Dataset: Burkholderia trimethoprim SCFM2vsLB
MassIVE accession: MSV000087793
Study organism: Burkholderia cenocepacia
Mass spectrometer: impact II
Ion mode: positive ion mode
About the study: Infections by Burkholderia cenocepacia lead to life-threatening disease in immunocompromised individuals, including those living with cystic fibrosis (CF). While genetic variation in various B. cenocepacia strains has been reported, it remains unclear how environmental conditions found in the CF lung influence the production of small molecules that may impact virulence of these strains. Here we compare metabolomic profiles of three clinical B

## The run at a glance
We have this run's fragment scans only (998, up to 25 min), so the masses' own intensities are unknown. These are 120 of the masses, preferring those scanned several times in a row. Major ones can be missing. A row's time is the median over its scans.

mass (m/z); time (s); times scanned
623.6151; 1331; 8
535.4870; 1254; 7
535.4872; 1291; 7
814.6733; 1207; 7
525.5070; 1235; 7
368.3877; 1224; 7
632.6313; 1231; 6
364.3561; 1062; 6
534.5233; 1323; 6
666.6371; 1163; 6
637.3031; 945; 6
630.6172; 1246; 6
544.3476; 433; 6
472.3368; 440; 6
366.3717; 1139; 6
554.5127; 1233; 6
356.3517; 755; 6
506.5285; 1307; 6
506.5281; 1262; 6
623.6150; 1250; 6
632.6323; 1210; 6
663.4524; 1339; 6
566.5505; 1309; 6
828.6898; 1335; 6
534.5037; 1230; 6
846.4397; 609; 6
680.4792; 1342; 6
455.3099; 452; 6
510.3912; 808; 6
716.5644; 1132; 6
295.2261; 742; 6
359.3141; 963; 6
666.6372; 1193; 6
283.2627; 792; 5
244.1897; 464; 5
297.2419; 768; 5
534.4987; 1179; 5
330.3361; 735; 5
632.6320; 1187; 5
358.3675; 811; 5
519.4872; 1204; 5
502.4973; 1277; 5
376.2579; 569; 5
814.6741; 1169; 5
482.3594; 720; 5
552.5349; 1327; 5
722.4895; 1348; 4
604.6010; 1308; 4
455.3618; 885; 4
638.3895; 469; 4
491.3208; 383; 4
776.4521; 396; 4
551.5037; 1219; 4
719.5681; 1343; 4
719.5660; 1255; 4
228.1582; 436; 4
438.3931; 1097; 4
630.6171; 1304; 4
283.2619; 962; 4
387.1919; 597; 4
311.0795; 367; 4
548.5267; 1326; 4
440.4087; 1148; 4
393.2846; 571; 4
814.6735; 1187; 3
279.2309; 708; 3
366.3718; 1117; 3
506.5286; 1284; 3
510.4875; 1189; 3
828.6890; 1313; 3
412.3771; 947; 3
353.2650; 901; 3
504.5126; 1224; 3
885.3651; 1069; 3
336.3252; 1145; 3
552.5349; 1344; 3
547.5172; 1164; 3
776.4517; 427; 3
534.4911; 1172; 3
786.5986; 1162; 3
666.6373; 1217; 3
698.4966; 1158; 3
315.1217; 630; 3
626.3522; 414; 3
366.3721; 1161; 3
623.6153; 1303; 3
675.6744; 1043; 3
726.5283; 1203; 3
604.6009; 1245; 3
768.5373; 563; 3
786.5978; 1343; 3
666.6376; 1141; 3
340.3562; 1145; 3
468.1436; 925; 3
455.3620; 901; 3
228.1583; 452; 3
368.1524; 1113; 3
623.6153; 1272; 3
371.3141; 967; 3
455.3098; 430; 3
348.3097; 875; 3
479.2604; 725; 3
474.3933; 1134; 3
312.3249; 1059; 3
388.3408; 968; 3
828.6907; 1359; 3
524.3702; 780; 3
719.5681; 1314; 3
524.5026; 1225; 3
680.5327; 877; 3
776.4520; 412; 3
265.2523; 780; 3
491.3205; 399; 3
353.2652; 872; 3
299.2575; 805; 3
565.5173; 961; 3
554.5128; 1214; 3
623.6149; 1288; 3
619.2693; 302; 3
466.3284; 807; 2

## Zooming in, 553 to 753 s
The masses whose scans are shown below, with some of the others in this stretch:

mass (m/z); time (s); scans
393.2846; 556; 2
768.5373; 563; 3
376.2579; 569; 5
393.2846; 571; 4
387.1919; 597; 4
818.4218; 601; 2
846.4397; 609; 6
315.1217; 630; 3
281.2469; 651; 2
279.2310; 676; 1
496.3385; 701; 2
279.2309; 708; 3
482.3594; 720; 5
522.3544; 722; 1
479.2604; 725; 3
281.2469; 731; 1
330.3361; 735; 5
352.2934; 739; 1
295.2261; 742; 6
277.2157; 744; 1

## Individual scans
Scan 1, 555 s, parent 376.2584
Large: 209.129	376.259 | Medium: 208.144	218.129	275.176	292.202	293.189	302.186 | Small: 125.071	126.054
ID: [M+H]+ of C21H33N3O3, probably CC(C)(C)C(=O)Nc1cc(NC(=O)C(C)(C)C)cc(NC(=O)C(C)(C)C)c1. (p = 0.71). Likely class: Benzene and substituted derivatives.
Ranked candidates for C21H33N3O3 [M+H]+: CC(C)(C)C(=O)Nc1cc(NC(=O)C(C)(C)C)cc(NC(=O)C(C)(C)C)c1, p=71%; not listed, p=29%

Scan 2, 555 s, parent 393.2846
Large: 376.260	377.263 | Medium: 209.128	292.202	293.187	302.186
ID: Mass differences fit NH3 to 376.260. Peaks explained: 376.260 C21H34N3O3+, 292.202 C16H26N3O2+, 209.128 C11H17N2O2+. [M+NH4]+ of C21H33N3O3; best candidate, uncertain: CC(C)(C)C(=O)Nc1cc(NC(=O)C(C)(C)C)cc(NC(=O)C(C)(C)C)c1. (p = 0.67). Likely class: Benzene and substituted derivatives.
Ranked candidates for C21H33N3O3 [M+NH4]+: CC(C)(C)C(=O)Nc1cc(NC(=O)C(C)(C)C)cc(NC(=O)C(C)(C)C)c1, p=67%; N-[3,5-bis(2-methylbutanoylamino)phenyl]-2-methylbutanamide, CCC(C)C(=O)Nc1cc(NC(=O)C(C)CC)cc(NC(=O)C(C)CC)c1, p=5%; not listed, p=28%

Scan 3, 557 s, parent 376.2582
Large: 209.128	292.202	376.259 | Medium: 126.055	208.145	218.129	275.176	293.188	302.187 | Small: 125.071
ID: [M+H]+ of C21H33N3O3, probably CC(C)(C)C(=O)Nc1cc(NC(=O)C(C)(C)C)cc(NC(=O)C(C)(C)C)c1. (p = 0.71). Likely class: Benzene and substituted derivatives.
Ranked candidates for C21H33N3O3 [M+H]+: CC(C)(C)C(=O)Nc1cc(NC(=O)C(C)(C)C)cc(NC(=O)C(C)(C)C)c1, p=71%; not listed, p=29%

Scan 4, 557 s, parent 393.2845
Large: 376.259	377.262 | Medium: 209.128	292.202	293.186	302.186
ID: Mass differences fit NH3 to 376.259. [M+NH4]+ of C21H33N3O3; best candidate, uncertain: CC(C)(C)C(=O)Nc1cc(NC(=O)C(C)(C)C)cc(NC(=O)C(C)(C)C)c1. (p = 0.67). Likely class: Benzene and substituted derivatives.
Ranked candidates for C21H33N3O3 [M+NH4]+: CC(C)(C)C(=O)Nc1cc(NC(=O)C(C)(C)C)cc(NC(=O)C(C)(C)C)c1, p=67%; N-[3,5-bis(2-methylbutanoylamino)phenyl]-2-methylbutanamide, CCC(C)C(=O)Nc1cc(NC(=O)C(C)CC)cc(NC(=O)C(C)CC)c1, p=5%; not listed, p=28%

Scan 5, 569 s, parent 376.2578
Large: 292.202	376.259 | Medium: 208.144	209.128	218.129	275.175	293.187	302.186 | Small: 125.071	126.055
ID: The ion is C21H34N3O3+. (p = 0.94) Likely class: Benzene and substituted derivatives.

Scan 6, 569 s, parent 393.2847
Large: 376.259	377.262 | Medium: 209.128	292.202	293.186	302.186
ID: This mass peaks at the same time as that of scan 1, and together they fit one molecule, C21H33N3O3, as [M+H]+ there and [M+NH4]+ here. Mass differences fit NH3 to 376.259. Assigned ions: 376.259 C21H34N3O3+, 292.202 C16H26N3O2+. [M+NH4]+ of C21H33N3O3; best candidate, uncertain: CC(C)(C)C(=O)Nc1cc(NC(=O)C(C)(C)C)cc(NC(=O)C(C)(C)C)c1. (p = 0.67). Likely class: Benzene and substituted derivatives.
Ranked candidates for C21H33N3O3 [M+NH4]+: CC(C)(C)C(=O)Nc1cc(NC(=O)C(C)(C)C)cc(NC(=O)C(C)(C)C)c1, p=67%; N-[3,5-bis(2-methylbutanoylamino)phenyl]-2-methylbutanamide, CCC(C)C(=O)Nc1cc(NC(=O)C(C)CC)cc(NC(=O)C(C)CC)c1, p=5%; not listed, p=28%

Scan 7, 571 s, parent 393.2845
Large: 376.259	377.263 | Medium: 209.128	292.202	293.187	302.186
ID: This mass peaks at the same time as that of scan 1, and the two masses fit one molecule, C21H33N3O3, as [M+H]+ there and [M+NH4]+ here. Mass differences fit NH3 to 376.259. Fragment formulas: 376.259 C21H34N3O3+, 293.187 C16H25N2O3+, 292.202 C16H26N3O2+, 209.128 C11H17N2O2+. [M+NH4]+ of C21H33N3O3; best candidate, uncertain: CC(C)(C)C(=O)Nc1cc(NC(=O)C(C)(C)C)cc(NC(=O)C(C)(C)C)c1. (p = 0.67). Likely class: Benzene and substituted derivatives.
Ranked candidates for C21H33N3O3 [M+NH4]+: CC(C)(C)C(=O)Nc1cc(NC(=O)C(C)(C)C)cc(NC(=O)C(C)(C)C)c1, p=67%; N-[3,5-bis(2-methylbutanoylamino)phenyl]-2-methylbutanamide, CCC(C)C(=O)Nc1cc(NC(=O)C(C)CC)cc(NC(=O)C(C)CC)c1, p=5%; not listed, p=28%

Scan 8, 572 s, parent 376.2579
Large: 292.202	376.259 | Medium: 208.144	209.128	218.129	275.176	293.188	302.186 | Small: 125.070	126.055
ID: Fragments: 302.186 C17H24N3O2+, 292.202 C16H26N3O2+, 275.176 C16H23N2O2+, 209.128 C11H17N2O2+. The ion is C21H34N3O3+. (p = 0.94) Likely class: Benzene and substituted derivatives.

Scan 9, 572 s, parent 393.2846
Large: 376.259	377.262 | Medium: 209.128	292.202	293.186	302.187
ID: This mass peaks at the same time as that of scan 1, and together they fit one molecule, C21H33N3O3, as [M+H]+ there and [M+NH4]+ here. So this ion is probably C21H37N4O3+.

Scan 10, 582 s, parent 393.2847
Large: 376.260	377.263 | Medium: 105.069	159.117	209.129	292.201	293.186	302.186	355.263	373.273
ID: This mass peaks at the same time as that of scan 1, and the two masses fit one molecule, C21H33N3O3, as [M+H]+ there and [M+NH4]+ here. Mass differences fit NH3 to 376.260. Fragments: 376.260 C21H34N3O3+, 293.186 C16H25N2O3+, 292.201 C16H26N3O2+, 209.129 C11H17N2O2+, 159.117 C12H15+, 105.069 C8H9+. [M+NH4]+ of C21H33N3O3; best candidate, uncertain: CC(C)(C)C(=O)Nc1cc(NC(=O)C(C)(C)C)cc(NC(=O)C(C)(C)C)c1. (p = 0.66). Likely class: Benzene and substituted derivatives.
Ranked candidates for C21H33N3O3 [M+NH4]+: CC(C)(C)C(=O)Nc1cc(NC(=O)C(C)(C)C)cc(NC(=O)C(C)(C)C)c1, p=66%; N-[3,5-bis(2-methylbutanoylamino)phenyl]-2-methylbutanamide, CCC(C)C(=O)Nc1cc(NC(=O)C(C)CC)cc(NC(=O)C(C)CC)c1, p=5%; not listed, p=29%

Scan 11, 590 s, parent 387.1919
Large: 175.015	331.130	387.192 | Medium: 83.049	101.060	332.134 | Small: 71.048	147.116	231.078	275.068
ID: Mass differences fit C4H8 to 331.130. Small ions: 101.060 C5H9O2+, 83.049 C5H7O+. Formula candidates: C24H28NaO3+ 0.15. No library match.

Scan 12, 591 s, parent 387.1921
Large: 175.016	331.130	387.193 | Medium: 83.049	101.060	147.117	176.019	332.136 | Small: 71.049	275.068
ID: Mass differences fit C4H8 to 331.130. Small ions: 147.117 C11H15+, 101.060 C5H9O2+, 83.049 C5H7O+. Formula candidates: C24H28NaO3+ 0.16. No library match.

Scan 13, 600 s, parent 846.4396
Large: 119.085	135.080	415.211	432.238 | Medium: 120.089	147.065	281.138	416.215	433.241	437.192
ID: Small ions: 135.080 C9H11O+, 119.085 C9H11+. No formula scored well. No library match.

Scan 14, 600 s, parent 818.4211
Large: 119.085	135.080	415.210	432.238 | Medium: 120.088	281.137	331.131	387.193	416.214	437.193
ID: Small ions: 135.080 C9H11O+, 119.085 C9H11+. No formula scored well. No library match.

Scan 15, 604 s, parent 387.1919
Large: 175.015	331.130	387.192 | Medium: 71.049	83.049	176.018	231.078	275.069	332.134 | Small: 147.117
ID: Mass differences fit C4H8 to 331.130. Small ions: 71.049 C4H7O+. Formula candidates: C19H32O6P+ 0.56; C24H28NaO3+ 0.09. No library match.

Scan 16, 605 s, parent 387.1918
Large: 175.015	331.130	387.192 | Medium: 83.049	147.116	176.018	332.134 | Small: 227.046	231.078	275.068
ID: Mass differences fit C4H8 to 331.130. Tentative composition C19H32O6P+. (p = 0.66).
Ranked candidates for C19H31O6P [M+H]+: CC(C)(C)c1ccc(OP2(=O)OCC(CO)(CO)CO2)c(C(C)(C)C)c1 (in silico), p=18%; not listed, p=82%

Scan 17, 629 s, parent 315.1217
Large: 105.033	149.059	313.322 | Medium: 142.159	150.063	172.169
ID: [M+H]+ of C18H18O5, probably Diethylene glycol dibenzoate, O=C(OCCOCCOC(=O)c1ccccc1)c1ccccc1. (p = 0.82).
Ranked candidates for C18H18O5 [M+H]+: Diethylene glycol dibenzoate, O=C(OCCOCCOC(=O)c1ccccc1)c1ccccc1, p=82%; not listed, p=18%

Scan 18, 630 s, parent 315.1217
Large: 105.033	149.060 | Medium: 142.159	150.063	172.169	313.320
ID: [M+H]+ of C18H18O5, probably Diethylene glycol dibenzoate, O=C(OCCOCCOC(=O)c1ccccc1)c1ccccc1. (p = 0.83).
Ranked candidates for C18H18O5 [M+H]+: Diethylene glycol dibenzoate, O=C(OCCOCCOC(=O)c1ccccc1)c1ccccc1, p=83%; not listed, p=17%

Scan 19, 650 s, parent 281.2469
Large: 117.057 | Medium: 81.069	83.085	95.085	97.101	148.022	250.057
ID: Tentative composition C18H33O2+. This spectrum alone may not be enough to confirm it. Some main peaks are unassigned, so the spectrum may be mixed.

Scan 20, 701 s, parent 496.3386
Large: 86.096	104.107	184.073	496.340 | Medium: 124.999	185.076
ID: Level 3: LPC 16:0 | C24H50NO7P | [M+H]+.

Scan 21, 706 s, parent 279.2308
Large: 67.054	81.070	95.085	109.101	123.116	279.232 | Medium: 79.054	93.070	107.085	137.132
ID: Fragments: 137.132 C10H17+, 123.116 C9H15+, 109.101 C8H13+, 95.085 C7H11+, 81.070 C6H9+, 67.054 C5H7+. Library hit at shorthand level: FA 18:3 | C18H30O2 | [M+H]+. Compound class: fatty acid.

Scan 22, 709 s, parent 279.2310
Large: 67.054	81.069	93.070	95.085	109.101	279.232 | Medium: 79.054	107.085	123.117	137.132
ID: Peaks explained: 95.085 C7H11+, 81.069 C6H9+. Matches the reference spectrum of FA 18:3: C18H30O2, ion [M+H]+. (fatty acid)

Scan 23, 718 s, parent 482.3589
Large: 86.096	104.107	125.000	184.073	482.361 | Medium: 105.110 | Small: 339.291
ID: Fragments: 184.073 C5H15NO4P+, 125.000 C2H6O4P+, 104.107 C5H14NO+, 86.096 C5H12N+. Likely the lipid LPC O-16:0 (C24H52NO6P, [M+H]+). (p = 0.74)

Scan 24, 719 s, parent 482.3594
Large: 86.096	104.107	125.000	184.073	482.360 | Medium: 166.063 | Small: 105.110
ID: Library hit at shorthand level: LPC O-16:0 | C24H52NO6P | [M+H]+. Compound class: ether lysophosphatidylcholine.

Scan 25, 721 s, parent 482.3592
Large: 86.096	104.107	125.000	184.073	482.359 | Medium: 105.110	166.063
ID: Characteristic ions: 184.073 phosphocholine head group, 104.107 choline. Lipid LPC O-16:0 (C24H52NO6P, [M+H]+), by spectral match. Class: ether lysophosphatidylcholine.

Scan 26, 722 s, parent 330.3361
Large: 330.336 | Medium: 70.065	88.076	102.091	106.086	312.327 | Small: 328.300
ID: The ion is C20H44NO2+. (p = 1.00) Likely class: Fatty Acyls.

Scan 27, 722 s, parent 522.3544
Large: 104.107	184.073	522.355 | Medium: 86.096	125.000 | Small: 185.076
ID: Lipid: LPC 18:1 (C26H52NO7P, [M+H]+).

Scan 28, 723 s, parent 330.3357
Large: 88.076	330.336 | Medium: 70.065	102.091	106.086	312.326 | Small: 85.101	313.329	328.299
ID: The ion is C20H44NO2+. (p = 1.00) Likely class: Fatty Acyls.

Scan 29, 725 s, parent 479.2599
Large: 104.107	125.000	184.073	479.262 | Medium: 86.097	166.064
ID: Small ions: 104.107 C5H14NO+, 86.097 C5H12N+. No formula scored well. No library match.

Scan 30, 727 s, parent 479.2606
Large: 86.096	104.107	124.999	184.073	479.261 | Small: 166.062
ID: Small ions: 104.107 C5H14NO+, 86.096 C5H12N+. No formula scored well. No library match.

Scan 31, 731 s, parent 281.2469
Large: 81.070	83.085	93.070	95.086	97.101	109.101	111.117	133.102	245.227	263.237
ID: The ion is C18H33O2+. (p = 1.00) Likely class: Fatty Acyls.

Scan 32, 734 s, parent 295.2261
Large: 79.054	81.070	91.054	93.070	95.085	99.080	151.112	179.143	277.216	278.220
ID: Assigned product ions: 277.216 C18H29O2+, 179.143 C12H19O+, 151.112 C10H15O+, 93.070 C7H9+. Likely formula C18H30O3 ([M+H]+, ion C18H31O3+). (p = 0.91)

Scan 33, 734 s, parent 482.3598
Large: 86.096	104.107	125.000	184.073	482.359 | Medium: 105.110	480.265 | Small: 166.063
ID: C24H52NO6P, seen as [M+H]+: LPC O-16:0. (ether lysophosphatidylcholine)

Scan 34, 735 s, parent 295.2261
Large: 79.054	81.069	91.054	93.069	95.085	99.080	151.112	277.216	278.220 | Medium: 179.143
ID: Assigned product ions: 277.216 C18H29O2+, 151.112 C10H15O+, 93.069 C7H9+. The ion is C18H31O3+. (p = 1.00)

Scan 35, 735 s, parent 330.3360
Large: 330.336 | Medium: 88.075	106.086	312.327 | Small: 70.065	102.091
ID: The ion is C20H44NO2+. (p = 1.00) Likely class: Fatty Acyls.

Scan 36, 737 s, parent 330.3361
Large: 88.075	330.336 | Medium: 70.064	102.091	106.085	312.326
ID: The ion is C20H44NO2+. (p = 1.00) Likely class: Fatty Acyls.

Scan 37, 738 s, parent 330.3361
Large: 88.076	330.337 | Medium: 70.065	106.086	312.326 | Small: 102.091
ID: The ion is C20H44NO2+. (p = 1.00) Likely class: Fatty Acyls.

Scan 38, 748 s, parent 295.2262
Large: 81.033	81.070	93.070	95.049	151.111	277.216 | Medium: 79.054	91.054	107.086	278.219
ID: Mass differences fit H2O to 277.216. Fragment formulas: 277.216 C18H29O2+, 81.033 C5H5O+. A weak lead: FA 18:3;O, C18H30O3, [M+H]+. (p = 0.55)

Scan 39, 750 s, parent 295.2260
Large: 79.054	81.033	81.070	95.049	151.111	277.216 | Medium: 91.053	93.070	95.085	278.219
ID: Mass differences fit H2O to 277.216. A weak lead: FA 18:3;O, C18H30O3, [M+H]+. (p = 0.55)

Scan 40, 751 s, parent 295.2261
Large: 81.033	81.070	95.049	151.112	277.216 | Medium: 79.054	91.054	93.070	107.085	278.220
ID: Mass differences fit H2O to 277.216. Assigned ions: 277.216 C18H29O2+, 95.049 C6H7O+, 81.070 C6H9+, 81.033 C5H5O+. A weak lead: FA 18:3;O, C18H30O3, [M+H]+. (p = 0.55)

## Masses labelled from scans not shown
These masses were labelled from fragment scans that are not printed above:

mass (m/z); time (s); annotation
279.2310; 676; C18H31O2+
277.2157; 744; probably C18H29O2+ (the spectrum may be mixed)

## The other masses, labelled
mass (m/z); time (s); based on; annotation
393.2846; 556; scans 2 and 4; tentatively CC(C)(C)C(=O)Nc1cc(NC(=O)C(C)(C)C)cc(NC(=O)C(C)(C)C)c1, C21H33N3O3 [M+NH4]+, usually a lab contaminant
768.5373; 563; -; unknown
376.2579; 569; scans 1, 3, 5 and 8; likely CC(C)(C)C(=O)Nc1cc(NC(=O)C(C)(C)C)cc(NC(=O)C(C)(C)C)c1, C21H33N3O3 [M+H]+, usually a lab contaminant
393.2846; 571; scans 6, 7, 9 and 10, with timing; probably [M+NH4]+ of the molecule that gives 376.2579 (C21H33N3O3), usually a lab contaminant
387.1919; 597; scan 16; tentatively C19H32O6P+
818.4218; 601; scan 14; unknown
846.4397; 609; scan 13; unknown
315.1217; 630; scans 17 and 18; likely Diethylene glycol dibenzoate, C18H18O5 [M+H]+, usually a lab contaminant
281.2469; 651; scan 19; tentatively C18H33O2+ (the spectrum may be mixed)
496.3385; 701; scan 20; LPC 16:0, C24H50NO7P [M+H]+
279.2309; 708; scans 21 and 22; putatively FA 18:3, C18H30O2 [M+H]+
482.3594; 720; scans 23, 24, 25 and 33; likely LPC O-16:0, C24H52NO6P [M+H]+
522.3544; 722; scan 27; LPC 18:1, C26H52NO7P [M+H]+
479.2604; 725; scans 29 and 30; unknown
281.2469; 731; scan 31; C18H33O2+
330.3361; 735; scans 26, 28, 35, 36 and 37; C20H44NO2+
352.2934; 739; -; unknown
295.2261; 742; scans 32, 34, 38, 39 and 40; tentatively FA 18:3;O, C18H30O3 [M+H]+

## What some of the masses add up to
- At 569 s, 2 masses probably come from one molecule, likely CC(C)(C)C(=O)Nc1cc(NC(=O)C(C)(C)C)cc(NC(=O)C(C)(C)C)c1 (C21H33N3O3), usually a lab contaminant: 376.2579 [M+H]+ and 393.2846 [M+NH4]+.